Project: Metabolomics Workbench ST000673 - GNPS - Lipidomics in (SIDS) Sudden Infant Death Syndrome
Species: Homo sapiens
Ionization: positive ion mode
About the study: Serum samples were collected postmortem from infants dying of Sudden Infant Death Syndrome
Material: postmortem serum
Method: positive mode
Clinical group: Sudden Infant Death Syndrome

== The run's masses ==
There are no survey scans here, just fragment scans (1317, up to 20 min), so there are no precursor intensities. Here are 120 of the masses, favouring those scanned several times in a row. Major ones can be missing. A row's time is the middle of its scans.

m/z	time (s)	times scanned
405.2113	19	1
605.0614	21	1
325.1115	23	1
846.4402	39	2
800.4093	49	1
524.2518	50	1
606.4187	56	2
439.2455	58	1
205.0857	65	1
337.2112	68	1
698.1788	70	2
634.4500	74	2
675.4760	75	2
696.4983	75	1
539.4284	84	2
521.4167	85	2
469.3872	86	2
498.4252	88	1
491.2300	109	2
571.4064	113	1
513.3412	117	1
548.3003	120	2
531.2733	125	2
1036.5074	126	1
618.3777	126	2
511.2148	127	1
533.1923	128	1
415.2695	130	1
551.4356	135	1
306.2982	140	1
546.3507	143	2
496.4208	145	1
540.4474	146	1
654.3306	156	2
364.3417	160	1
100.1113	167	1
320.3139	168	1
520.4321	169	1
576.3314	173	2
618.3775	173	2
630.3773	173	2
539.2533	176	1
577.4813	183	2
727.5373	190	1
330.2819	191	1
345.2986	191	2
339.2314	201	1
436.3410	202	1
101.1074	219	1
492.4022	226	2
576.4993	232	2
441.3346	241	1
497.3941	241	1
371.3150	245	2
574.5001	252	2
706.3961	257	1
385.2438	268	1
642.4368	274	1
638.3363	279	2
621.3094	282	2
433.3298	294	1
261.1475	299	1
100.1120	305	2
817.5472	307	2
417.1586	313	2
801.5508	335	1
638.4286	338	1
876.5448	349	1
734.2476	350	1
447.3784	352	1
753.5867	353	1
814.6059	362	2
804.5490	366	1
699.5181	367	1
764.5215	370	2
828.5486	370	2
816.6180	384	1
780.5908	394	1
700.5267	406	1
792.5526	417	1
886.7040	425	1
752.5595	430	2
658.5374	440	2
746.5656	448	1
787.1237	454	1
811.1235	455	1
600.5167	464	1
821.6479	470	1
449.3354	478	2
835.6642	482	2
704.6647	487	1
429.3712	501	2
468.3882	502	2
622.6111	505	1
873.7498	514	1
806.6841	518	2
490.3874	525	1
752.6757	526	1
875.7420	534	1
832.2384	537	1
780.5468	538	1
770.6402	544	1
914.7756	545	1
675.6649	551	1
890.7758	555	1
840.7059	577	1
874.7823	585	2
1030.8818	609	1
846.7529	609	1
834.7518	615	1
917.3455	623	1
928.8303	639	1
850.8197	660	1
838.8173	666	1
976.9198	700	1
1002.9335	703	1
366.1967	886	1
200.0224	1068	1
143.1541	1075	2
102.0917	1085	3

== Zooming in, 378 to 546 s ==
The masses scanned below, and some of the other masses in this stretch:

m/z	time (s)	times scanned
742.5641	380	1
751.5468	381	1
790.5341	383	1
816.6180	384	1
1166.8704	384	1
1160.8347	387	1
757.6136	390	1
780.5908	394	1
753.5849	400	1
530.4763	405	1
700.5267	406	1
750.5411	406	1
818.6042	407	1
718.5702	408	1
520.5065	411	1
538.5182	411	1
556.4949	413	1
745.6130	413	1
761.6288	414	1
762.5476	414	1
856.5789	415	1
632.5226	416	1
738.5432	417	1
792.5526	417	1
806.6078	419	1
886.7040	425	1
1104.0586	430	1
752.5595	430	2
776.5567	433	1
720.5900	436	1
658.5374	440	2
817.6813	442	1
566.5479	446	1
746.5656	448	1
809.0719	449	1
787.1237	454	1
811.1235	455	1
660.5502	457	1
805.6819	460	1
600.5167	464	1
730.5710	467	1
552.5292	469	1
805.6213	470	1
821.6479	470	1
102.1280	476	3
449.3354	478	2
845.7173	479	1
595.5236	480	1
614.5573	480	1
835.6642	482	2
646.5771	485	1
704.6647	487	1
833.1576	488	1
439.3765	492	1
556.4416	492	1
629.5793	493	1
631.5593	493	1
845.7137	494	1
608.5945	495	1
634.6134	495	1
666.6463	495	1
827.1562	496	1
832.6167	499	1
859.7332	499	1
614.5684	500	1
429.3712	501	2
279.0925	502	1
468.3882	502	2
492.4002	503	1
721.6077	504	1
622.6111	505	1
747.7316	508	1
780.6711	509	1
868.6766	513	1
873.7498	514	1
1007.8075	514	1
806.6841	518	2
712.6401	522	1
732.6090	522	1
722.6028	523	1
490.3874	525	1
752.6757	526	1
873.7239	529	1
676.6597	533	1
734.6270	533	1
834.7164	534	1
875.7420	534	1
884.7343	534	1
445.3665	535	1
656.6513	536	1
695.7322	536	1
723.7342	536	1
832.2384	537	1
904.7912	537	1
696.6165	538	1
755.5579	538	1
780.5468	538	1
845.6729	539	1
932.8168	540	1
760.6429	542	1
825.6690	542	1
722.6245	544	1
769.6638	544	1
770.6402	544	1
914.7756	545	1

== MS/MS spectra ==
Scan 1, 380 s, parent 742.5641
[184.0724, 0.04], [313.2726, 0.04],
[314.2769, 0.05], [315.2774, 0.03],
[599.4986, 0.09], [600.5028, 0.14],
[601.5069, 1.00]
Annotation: Tentative composition C42H79NO7P+. What was isolated is the M+2 isotope of that ion.

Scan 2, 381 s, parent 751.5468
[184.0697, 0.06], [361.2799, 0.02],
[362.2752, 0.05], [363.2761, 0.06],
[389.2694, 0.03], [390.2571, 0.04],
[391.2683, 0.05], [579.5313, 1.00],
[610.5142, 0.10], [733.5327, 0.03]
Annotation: Tentative composition C40H80O10P+.
Peak formulas, by exact mass:
- m/z 579.5313 C37H71O4+ (C3H9O6P lost)
- m/z 391.2683 C20H39O7+
- m/z 363.2761 C19H39O6+

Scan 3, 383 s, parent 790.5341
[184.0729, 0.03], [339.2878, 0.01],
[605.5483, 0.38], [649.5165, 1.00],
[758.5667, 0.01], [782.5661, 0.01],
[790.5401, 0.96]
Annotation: [M+H]+ of PE 40:7, C45H76NO8P (rule-based lipid annotation). Sum composition; the individual chains are not resolved.
Peak formulas, by exact mass:
- m/z 790.5401 C45H77NO8P+ (precursor)
- m/z 605.5483 C39H73O4+ (C6H4NO4P lost)

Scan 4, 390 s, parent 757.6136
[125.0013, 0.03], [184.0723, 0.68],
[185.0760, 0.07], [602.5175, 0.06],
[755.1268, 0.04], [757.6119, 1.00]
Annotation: Likely formula C43H85N2O6P ([M+H]+, ion C43H86N2O6P+). Likely class: Sphingolipids.
Peak formulas, by exact mass:
- m/z 184.0723 C5H15NO4P+

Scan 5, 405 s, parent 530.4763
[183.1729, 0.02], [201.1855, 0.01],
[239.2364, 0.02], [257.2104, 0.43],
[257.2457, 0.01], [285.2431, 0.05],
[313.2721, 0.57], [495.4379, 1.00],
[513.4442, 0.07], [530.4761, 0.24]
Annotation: [M+NH4]+ of DG 12:0_16:0, C31H60O5 (rule-based lipid annotation).
Peak formulas, by exact mass:
- m/z 530.4761 C31H64NO5+ (precursor)
- m/z 495.4379 C31H59O4+ (H2O + NH3 lost)
- m/z 313.2721 C19H37O3+
- m/z 285.2431 C17H33O3+
- m/z 257.2104 C15H29O3+

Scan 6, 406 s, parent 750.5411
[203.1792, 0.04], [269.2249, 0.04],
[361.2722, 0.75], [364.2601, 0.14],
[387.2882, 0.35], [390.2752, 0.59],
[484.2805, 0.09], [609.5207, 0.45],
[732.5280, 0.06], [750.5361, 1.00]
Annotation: Lipid PE O-38:6 (C43H76NO7P, [M+H]+), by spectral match. Sum composition; the individual chains are not resolved. Class: ether phosphatidylethanolamine.
Peak formulas, by exact mass:
- m/z 750.5361 C43H77NO7P+ (precursor)
- m/z 390.2752 C20H41NO4P+
- m/z 387.2882 C25H39O3+
- m/z 364.2601 C18H39NO4P+
- m/z 361.2722 C23H37O3+
- m/z 269.2249 C20H29+
- m/z 203.1792 C15H23+

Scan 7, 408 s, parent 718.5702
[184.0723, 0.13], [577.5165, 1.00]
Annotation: Likely formula C40H80NO7P ([M+H]+, ion C40H81NO7P+). Likely class: Glycerophospholipids. This scan alone may not settle the call.
Peak formulas, by exact mass:
- m/z 577.5165 C37H69O4+
- m/z 184.0723 C5H15NO4P+

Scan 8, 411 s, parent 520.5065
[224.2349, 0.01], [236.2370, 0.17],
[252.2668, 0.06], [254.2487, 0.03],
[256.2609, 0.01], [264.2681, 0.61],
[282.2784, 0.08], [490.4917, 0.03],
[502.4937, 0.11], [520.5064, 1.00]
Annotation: The ion is C34H66NO2+. Likely class: Sphingolipids.
Peak formulas, by exact mass:
- m/z 520.5064 C34H66NO2+ (precursor)
- m/z 282.2784 C18H36NO+
- m/z 264.2681 C18H34N+
- m/z 254.2487 C16H32NO+
- m/z 252.2668 C17H34N+
- m/z 236.2370 C16H30N+

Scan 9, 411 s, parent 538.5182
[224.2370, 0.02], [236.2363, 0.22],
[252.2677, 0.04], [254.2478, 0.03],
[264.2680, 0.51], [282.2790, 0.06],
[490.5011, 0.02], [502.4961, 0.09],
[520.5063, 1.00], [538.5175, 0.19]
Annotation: Cer 34:1;O2, C34H67NO3, [M+H]+; ceramide by its class-specific fragments.
Peak formulas, by exact mass:
- m/z 538.5175 C34H68NO3+ (precursor)
- m/z 520.5063 C34H66NO2+ (H2O lost)
- m/z 502.4961 C34H64NO+ (2 H2O lost)
- m/z 282.2790 C18H36NO+
- m/z 264.2680 C18H34N+
- m/z 252.2677 C17H34N+
- m/z 236.2363 C16H30N+

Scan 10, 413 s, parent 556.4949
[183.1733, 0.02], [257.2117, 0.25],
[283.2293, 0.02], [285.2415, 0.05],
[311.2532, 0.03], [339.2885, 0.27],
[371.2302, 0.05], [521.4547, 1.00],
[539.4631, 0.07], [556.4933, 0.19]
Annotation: Fragments are those of a diacylglycerol. Mass fits DG 12:0_18:1, C33H62O5, as [M+NH4]+.
Peak formulas, by exact mass:
- m/z 556.4933 C33H66NO5+ (precursor)
- m/z 521.4547 C33H61O4+ (H2O + NH3 lost)
- m/z 339.2885 C21H39O3+
- m/z 285.2415 C17H33O3+
- m/z 257.2117 C15H29O3+

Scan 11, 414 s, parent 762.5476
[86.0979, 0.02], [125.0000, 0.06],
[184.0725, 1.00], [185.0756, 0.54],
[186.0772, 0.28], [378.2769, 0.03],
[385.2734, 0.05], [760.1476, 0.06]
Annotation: Tentative composition C44H77NO7P+. Likely class: Glycerophospholipids.
Peak formulas, by exact mass:
- m/z 184.0725 C5H15NO4P+
- m/z 125.0000 C2H6O4P+

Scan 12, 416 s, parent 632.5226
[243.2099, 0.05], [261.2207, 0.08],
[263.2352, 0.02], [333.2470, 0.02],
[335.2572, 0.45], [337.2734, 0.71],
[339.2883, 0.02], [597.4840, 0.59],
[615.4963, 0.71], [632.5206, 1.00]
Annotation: The fragments point to diacylglycerol: DG 18:2_18:3, C39H66O5, [M+NH4]+. Double-bond positions are not determined.
Peak formulas, by exact mass:
- m/z 632.5206 C39H70NO5+ (precursor)
- m/z 615.4963 C39H67O5+ (NH3 lost)
- m/z 597.4840 C39H65O4+ (H2O + NH3 lost)
- m/z 337.2734 C21H37O3+
- m/z 335.2572 C21H35O3+
- m/z 261.2207 C18H29O+
- m/z 243.2099 C18H27+

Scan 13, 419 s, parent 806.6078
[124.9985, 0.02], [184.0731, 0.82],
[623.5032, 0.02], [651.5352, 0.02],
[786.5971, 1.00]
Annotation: Level 4: C47H85NO7P+.
Peak formulas, by exact mass:
- m/z 184.0731 C5H15NO4P+

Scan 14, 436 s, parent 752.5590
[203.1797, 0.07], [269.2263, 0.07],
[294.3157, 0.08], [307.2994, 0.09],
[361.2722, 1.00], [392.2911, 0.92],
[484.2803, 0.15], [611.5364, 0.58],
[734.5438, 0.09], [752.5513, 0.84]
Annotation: Lipid PE O-38:5 (C43H78NO7P, [M+H]+), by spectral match. Only the total of carbons and double bonds is known. Compound class: ether phosphatidylethanolamine.
Peak formulas, by exact mass:
- m/z 752.5513 C43H79NO7P+ (precursor)
- m/z 484.2803 C25H43NO6P+
- m/z 392.2911 C20H43NO4P+
- m/z 361.2722 C23H37O3+
- m/z 307.2994 C21H39O+
- m/z 294.3157 C20H40N+
- m/z 269.2263 C20H29+
- m/z 203.1797 C15H23+

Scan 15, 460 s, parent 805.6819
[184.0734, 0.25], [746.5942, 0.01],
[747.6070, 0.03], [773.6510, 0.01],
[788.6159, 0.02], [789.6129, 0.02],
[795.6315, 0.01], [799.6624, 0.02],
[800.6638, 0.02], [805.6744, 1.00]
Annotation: Tentative composition C45H94N2O7P+.
Peak formulas, by exact mass:
- m/z 805.6744 C45H94N2O7P+ (precursor)
- m/z 773.6510 C44H90N2O6P+ (CH4O lost)
- m/z 184.0734 C5H15NO4P+

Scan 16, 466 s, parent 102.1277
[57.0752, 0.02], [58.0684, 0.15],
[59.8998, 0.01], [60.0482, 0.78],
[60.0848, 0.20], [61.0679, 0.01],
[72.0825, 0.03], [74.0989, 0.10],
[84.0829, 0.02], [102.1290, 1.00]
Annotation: Tentative composition C6H16N+.

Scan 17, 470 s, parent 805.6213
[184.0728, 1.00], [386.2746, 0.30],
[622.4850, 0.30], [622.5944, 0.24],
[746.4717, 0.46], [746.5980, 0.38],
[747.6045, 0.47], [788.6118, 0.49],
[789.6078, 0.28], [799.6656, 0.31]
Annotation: Tentative composition C47H86N2O6P+.
Peak formulas, by exact mass:
- m/z 747.6045 C46H84O5P+ (CH2N2O lost)
- m/z 746.5980 C46H83O5P+•
- m/z 622.5944 C43H76NO+ (C4H10NO5P lost)
- m/z 622.4850 C36H67N2O4P+•
- m/z 184.0728 C5H15NO4P+

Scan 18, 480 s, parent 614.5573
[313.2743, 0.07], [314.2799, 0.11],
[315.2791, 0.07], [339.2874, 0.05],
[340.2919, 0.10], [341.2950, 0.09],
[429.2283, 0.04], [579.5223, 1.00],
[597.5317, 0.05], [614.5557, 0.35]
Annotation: Neutral losses: H2O + NH3 to 579.5223. Ranked ion formulas (unconfirmed): C39H72N3O2+ 0.43.

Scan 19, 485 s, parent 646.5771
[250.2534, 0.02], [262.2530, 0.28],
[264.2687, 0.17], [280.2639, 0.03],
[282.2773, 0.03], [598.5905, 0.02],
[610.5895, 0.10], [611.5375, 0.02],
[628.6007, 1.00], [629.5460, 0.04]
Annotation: The ion is C41H76NO4+. Much of the strong signal is not assigned to this ion.

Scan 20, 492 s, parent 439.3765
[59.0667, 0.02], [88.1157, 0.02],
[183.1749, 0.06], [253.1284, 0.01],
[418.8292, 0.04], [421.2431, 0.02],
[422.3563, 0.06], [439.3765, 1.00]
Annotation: Tentative composition C27H51O4+. May be an in-source fragment.

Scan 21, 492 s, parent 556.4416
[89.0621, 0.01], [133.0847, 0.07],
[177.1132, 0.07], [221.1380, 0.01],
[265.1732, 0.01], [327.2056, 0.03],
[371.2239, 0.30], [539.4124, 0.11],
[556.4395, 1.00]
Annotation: Tentative composition C28H62NO9+. This spectrum alone may not be enough to confirm it.

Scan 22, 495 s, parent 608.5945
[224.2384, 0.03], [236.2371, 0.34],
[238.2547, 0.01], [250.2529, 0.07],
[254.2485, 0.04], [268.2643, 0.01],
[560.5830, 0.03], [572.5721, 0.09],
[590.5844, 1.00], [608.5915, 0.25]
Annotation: Tentatively the lipid Cer 39:1;O2 (C39H77NO3, [M+H]+).
Peak formulas, by exact mass:
- m/z 608.5915 C39H78NO3+ (precursor)
- m/z 590.5844 C39H76NO2+ (H2O lost)
- m/z 254.2485 C16H32NO+
- m/z 250.2529 C17H32N+
- m/z 236.2371 C16H30N+

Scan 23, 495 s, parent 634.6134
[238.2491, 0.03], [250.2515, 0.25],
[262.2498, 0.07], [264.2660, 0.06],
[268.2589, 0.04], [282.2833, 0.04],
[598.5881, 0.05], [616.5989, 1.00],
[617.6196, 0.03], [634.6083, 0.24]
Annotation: Ranked ion formulas (unconfirmed): C41H80NO3+ 0.91. Top candidate: [M+H]+ of C41H79NO3. If C41H80NO3+: fragments: 616.5989 C41H78NO2+, 598.5881 C41H76NO+, 250.2515 C17H32N+.

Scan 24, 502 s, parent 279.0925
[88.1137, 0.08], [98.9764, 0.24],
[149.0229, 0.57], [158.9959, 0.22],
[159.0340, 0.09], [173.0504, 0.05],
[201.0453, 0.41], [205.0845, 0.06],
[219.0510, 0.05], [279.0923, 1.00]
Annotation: The ion is C18H16OP+.

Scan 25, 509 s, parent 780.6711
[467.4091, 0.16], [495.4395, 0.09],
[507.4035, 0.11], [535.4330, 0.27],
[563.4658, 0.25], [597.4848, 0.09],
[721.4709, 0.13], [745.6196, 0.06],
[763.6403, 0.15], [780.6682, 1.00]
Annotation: Tentative composition C47H90NO7+.
Peak formulas, by exact mass:
- m/z 780.6682 C47H90NO7+ (precursor)
- m/z 763.6403 C47H87O7+ (NH3 lost)
- m/z 563.4658 C35H63O5+
- m/z 535.4330 C33H59O5+
- m/z 507.4035 C31H55O5+
- m/z 495.4395 C31H59O4+
- m/z 467.4091 C29H55O4+

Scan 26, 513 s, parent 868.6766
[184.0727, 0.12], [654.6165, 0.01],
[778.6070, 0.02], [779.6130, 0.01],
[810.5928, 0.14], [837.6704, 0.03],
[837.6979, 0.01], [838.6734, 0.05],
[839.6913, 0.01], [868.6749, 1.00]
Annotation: Tentatively the lipid PC 40:0 (C48H96NO8P, [M+Na]+).
Peak formulas, by exact mass:
- m/z 868.6749 C48H96NNaO8P+ (precursor)
- m/z 810.5928 C44H86NNaO8P+ (C4H10 lost)
- m/z 654.6165 C42H81NNaO2+

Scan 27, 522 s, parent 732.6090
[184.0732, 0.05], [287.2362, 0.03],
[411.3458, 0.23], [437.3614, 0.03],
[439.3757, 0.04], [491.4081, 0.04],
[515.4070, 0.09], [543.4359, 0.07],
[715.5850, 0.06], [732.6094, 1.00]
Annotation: Tentative composition C45H82NO6+.
Peak formulas, by exact mass:
- m/z 732.6094 C45H82NO6+ (precursor)
- m/z 715.5850 C45H79O6+ (NH3 lost)
- m/z 515.4070 C33H55O4+
- m/z 491.4081 C31H55O4+
- m/z 439.3757 C27H51O4+
- m/z 437.3614 C27H49O4+
- m/z 411.3458 C25H47O4+
- m/z 287.2362 C20H31O+

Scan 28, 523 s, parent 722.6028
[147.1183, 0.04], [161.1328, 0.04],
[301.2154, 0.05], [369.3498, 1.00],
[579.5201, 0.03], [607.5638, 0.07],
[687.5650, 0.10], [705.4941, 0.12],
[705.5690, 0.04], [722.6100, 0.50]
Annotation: Probably CE 20:4;O2, C47H76O4, as [M+NH4]+.
Peak formulas, by exact mass:
- m/z 722.6100 C47H80NO4+ (precursor)
- m/z 607.5638 C39H75O4+ (C8H5N lost)
- m/z 369.3498 C27H45+
- m/z 301.2154 C20H29O2+

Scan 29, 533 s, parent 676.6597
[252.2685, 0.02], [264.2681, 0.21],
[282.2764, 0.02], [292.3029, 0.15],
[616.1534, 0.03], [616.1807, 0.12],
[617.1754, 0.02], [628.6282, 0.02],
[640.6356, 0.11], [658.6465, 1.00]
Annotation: Tentatively the lipid Cer 44:2;O2 (C44H85NO3, [M+H]+).
Peak formulas, by exact mass:
- m/z 658.6465 C44H84NO2+ (H2O lost)
- m/z 640.6356 C44H82NO+ (2 H2O lost)
- m/z 264.2681 C18H34N+

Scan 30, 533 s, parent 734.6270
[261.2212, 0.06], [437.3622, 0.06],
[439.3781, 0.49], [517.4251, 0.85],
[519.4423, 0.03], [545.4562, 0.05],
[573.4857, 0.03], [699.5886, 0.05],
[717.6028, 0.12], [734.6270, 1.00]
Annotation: [M+NH4]+ of TG 42:3, C45H80O6 (rule-based lipid annotation).
Peak formulas, by exact mass:
- m/z 734.6270 C45H84NO6+ (precursor)
- m/z 717.6028 C45H81O6+ (NH3 lost)
- m/z 699.5886 C45H79O5+ (H2O + NH3 lost)
- m/z 545.4562 C35H61O4+ (C10H23NO2 lost)
- m/z 517.4251 C33H57O4+
- m/z 439.3781 C27H51O4+
- m/z 437.3622 C27H49O4+
- m/z 261.2212 C18H29O+

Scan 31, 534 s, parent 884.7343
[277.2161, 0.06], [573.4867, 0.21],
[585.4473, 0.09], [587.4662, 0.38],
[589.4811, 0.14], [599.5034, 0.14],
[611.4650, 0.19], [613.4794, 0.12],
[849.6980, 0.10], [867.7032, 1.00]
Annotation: Likely formula C55H94O7 ([M+NH4]+, ion C55H98NO7+). Likely class: Glycerolipids.
Peak formulas, by exact mass:
- m/z 867.7032 C55H95O7+ (NH3 lost)
- m/z 849.6980 C55H93O6+ (H2O + NH3 lost)
- m/z 613.4794 C39H65O5+
- m/z 611.4650 C39H63O5+
- m/z 599.5034 C39H67O4+
- m/z 589.4811 C37H65O5+
- m/z 587.4662 C37H63O5+
- m/z 585.4473 C37H61O5+
- m/z 573.4867 C37H65O4+
- m/z 277.2161 C18H29O2+

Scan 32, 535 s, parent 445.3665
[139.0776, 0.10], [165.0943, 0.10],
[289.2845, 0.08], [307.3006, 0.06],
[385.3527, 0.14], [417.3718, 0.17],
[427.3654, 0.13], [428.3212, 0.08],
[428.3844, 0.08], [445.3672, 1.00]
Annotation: Tentative composition C29H49O3+.

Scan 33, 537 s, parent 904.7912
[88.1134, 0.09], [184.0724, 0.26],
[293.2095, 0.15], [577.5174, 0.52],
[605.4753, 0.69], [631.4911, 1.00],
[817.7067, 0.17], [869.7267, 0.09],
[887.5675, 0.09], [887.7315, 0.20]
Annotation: Tentative composition C56H106NO7+.
Peak formulas, by exact mass:
- m/z 605.4753 C37H65O6+
- m/z 577.5174 C37H69O4+
- m/z 293.2095 C18H29O3+

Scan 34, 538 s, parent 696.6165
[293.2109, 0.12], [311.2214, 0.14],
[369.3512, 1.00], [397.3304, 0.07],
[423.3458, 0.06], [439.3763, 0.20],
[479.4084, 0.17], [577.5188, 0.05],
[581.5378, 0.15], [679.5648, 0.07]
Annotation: Likely formula C42H78O6 ([M+NH4]+, ion C42H82NO6+). This scan alone may not settle the call.
Peak formulas, by exact mass:
- m/z 577.5188 C37H69O4+ (C5H13NO2 lost)
- m/z 479.4084 C30H55O4+
- m/z 439.3763 C27H51O4+
- m/z 423.3458 C26H47O4+
- m/z 397.3304 C24H45O4+
- m/z 369.3512 C27H45+
- m/z 311.2214 C18H31O4+
- m/z 293.2109 C18H29O3+

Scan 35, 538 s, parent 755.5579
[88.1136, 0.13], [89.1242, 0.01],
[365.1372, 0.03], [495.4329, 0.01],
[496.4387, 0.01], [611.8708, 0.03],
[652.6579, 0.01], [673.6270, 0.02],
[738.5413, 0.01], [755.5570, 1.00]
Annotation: Elutes with scan 30, and together they fit one molecule, C45H80O6, as [M+NH4]+ there and [M+K]+ here. So this ion is probably C45H80KO6+.

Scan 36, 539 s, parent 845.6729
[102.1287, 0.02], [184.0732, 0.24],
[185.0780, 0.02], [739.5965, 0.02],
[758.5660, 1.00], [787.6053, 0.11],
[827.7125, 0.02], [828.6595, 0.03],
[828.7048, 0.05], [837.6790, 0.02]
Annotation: Tentative composition C47H94N2O8P+.
Peak formulas, by exact mass:
- m/z 758.5660 C42H81NO8P+ (C5H13N lost)
- m/z 184.0732 C5H15NO4P+

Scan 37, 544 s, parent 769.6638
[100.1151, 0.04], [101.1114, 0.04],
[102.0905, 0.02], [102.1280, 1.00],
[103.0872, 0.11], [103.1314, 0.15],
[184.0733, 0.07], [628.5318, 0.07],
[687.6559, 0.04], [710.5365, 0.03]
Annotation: Fragments with one fitting formula: 103.0872 C4H11N2O+, 102.1280 C6H16N+.

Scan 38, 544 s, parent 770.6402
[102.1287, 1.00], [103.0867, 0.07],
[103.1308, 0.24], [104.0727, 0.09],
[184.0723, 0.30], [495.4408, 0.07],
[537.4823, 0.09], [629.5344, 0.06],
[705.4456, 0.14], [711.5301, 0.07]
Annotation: Fragments with one fitting formula: 103.0867 C4H11N2O+.

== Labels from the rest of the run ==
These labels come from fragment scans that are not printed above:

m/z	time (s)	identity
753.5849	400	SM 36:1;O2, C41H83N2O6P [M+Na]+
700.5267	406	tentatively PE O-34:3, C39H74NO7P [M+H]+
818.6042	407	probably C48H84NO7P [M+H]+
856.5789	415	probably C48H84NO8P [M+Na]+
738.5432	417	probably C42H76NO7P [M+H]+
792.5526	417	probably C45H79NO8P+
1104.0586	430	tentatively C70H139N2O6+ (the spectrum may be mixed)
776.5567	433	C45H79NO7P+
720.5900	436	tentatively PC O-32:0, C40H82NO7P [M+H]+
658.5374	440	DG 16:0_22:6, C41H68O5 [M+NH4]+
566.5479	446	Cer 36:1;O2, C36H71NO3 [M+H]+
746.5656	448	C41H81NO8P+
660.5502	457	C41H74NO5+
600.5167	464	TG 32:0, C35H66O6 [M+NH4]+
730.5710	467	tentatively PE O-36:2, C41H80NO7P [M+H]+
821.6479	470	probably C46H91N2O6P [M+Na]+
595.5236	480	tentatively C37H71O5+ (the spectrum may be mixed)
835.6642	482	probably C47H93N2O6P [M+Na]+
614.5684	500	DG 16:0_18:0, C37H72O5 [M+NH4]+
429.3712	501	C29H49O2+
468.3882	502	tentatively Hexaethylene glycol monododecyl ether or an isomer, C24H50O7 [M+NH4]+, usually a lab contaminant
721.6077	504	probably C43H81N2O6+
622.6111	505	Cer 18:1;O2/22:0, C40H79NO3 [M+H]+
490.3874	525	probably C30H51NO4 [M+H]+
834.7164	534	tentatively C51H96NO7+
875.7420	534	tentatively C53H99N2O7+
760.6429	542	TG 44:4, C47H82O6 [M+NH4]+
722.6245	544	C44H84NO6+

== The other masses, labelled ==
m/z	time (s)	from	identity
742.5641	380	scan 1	perhaps an isotope peak of C42H79NO7P+
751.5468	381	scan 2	tentatively C40H80O10P+
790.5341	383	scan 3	PE 40:7, C45H76NO8P [M+H]+
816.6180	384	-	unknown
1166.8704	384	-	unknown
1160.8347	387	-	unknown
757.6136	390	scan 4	probably C43H85N2O6P [M+H]+
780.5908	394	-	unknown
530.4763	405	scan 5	DG 12:0_16:0, C31H60O5 [M+NH4]+
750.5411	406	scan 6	putatively PE O-38:6, C43H76NO7P [M+H]+
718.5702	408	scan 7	probably C40H80NO7P [M+H]+
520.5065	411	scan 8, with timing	probably [M+H-H2O]+ of the molecule that gives 538.5182 (Cer 34:1;O2)
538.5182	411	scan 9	Cer 34:1;O2, C34H67NO3 [M+H]+
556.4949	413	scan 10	DG 12:0_18:1, C33H62O5 [M+NH4]+
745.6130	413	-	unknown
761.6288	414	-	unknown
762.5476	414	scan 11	tentatively C44H77NO7P+
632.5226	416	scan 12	DG 18:2_18:3, C39H66O5 [M+NH4]+
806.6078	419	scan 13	C47H85NO7P+
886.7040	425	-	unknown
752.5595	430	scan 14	putatively PE O-38:5, C43H78NO7P [M+H]+
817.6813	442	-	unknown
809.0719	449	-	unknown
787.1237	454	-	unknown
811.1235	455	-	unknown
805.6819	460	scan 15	tentatively C45H94N2O7P+
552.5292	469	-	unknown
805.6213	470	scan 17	tentatively C47H86N2O6P+
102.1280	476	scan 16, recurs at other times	tentatively C6H16N+ (perhaps background, or a peak's tail)
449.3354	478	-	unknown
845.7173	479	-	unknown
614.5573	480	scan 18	unknown
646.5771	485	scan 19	probably C41H76NO4+ (the spectrum may be mixed)
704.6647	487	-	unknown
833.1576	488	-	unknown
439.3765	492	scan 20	tentatively C27H51O4+
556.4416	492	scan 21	tentatively C28H62NO9+
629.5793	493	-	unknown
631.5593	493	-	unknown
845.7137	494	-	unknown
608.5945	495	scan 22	tentatively Cer 39:1;O2, C39H77NO3 [M+H]+
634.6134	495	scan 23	unknown
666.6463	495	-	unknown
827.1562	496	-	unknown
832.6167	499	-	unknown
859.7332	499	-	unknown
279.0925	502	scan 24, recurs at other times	probably C18H16OP+ (perhaps background, or a peak's tail)
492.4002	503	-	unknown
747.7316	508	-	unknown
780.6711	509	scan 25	tentatively C47H90NO7+
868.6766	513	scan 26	tentatively PC 40:0, C48H96NO8P [M+Na]+
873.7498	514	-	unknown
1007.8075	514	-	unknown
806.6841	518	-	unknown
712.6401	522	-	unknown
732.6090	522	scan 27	tentatively C45H82NO6+
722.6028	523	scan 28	likely CE 20:4;O2, C47H76O4 [M+NH4]+
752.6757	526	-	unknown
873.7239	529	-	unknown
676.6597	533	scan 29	tentatively Cer 44:2;O2, C44H85NO3 [M+H]+
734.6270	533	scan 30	TG 42:3, C45H80O6 [M+NH4]+
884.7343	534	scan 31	probably C55H94O7 [M+NH4]+
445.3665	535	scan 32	tentatively C29H49O3+
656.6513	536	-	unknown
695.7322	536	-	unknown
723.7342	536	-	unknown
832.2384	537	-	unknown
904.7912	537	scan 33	tentatively C56H106NO7+
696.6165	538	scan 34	probably C42H78O6 [M+NH4]+
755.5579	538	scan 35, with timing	probably [M+K]+ of the molecule that gives 734.6270 (TG 42:3)
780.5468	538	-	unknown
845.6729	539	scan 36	tentatively C47H94N2O8P+
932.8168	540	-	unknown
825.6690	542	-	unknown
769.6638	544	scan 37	unknown
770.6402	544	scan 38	unknown
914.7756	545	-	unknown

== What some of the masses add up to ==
- At 411 s, 2 masses probably come from one molecule, Cer 34:1;O2 (C34H67NO3): 538.5182 [M+H]+ and 520.5065 [M+H-H2O]+.
- At 533 s, 2 masses probably come from one molecule, TG 42:3 (C45H80O6): 734.6270 [M+NH4]+ and 755.5579 [M+K]+.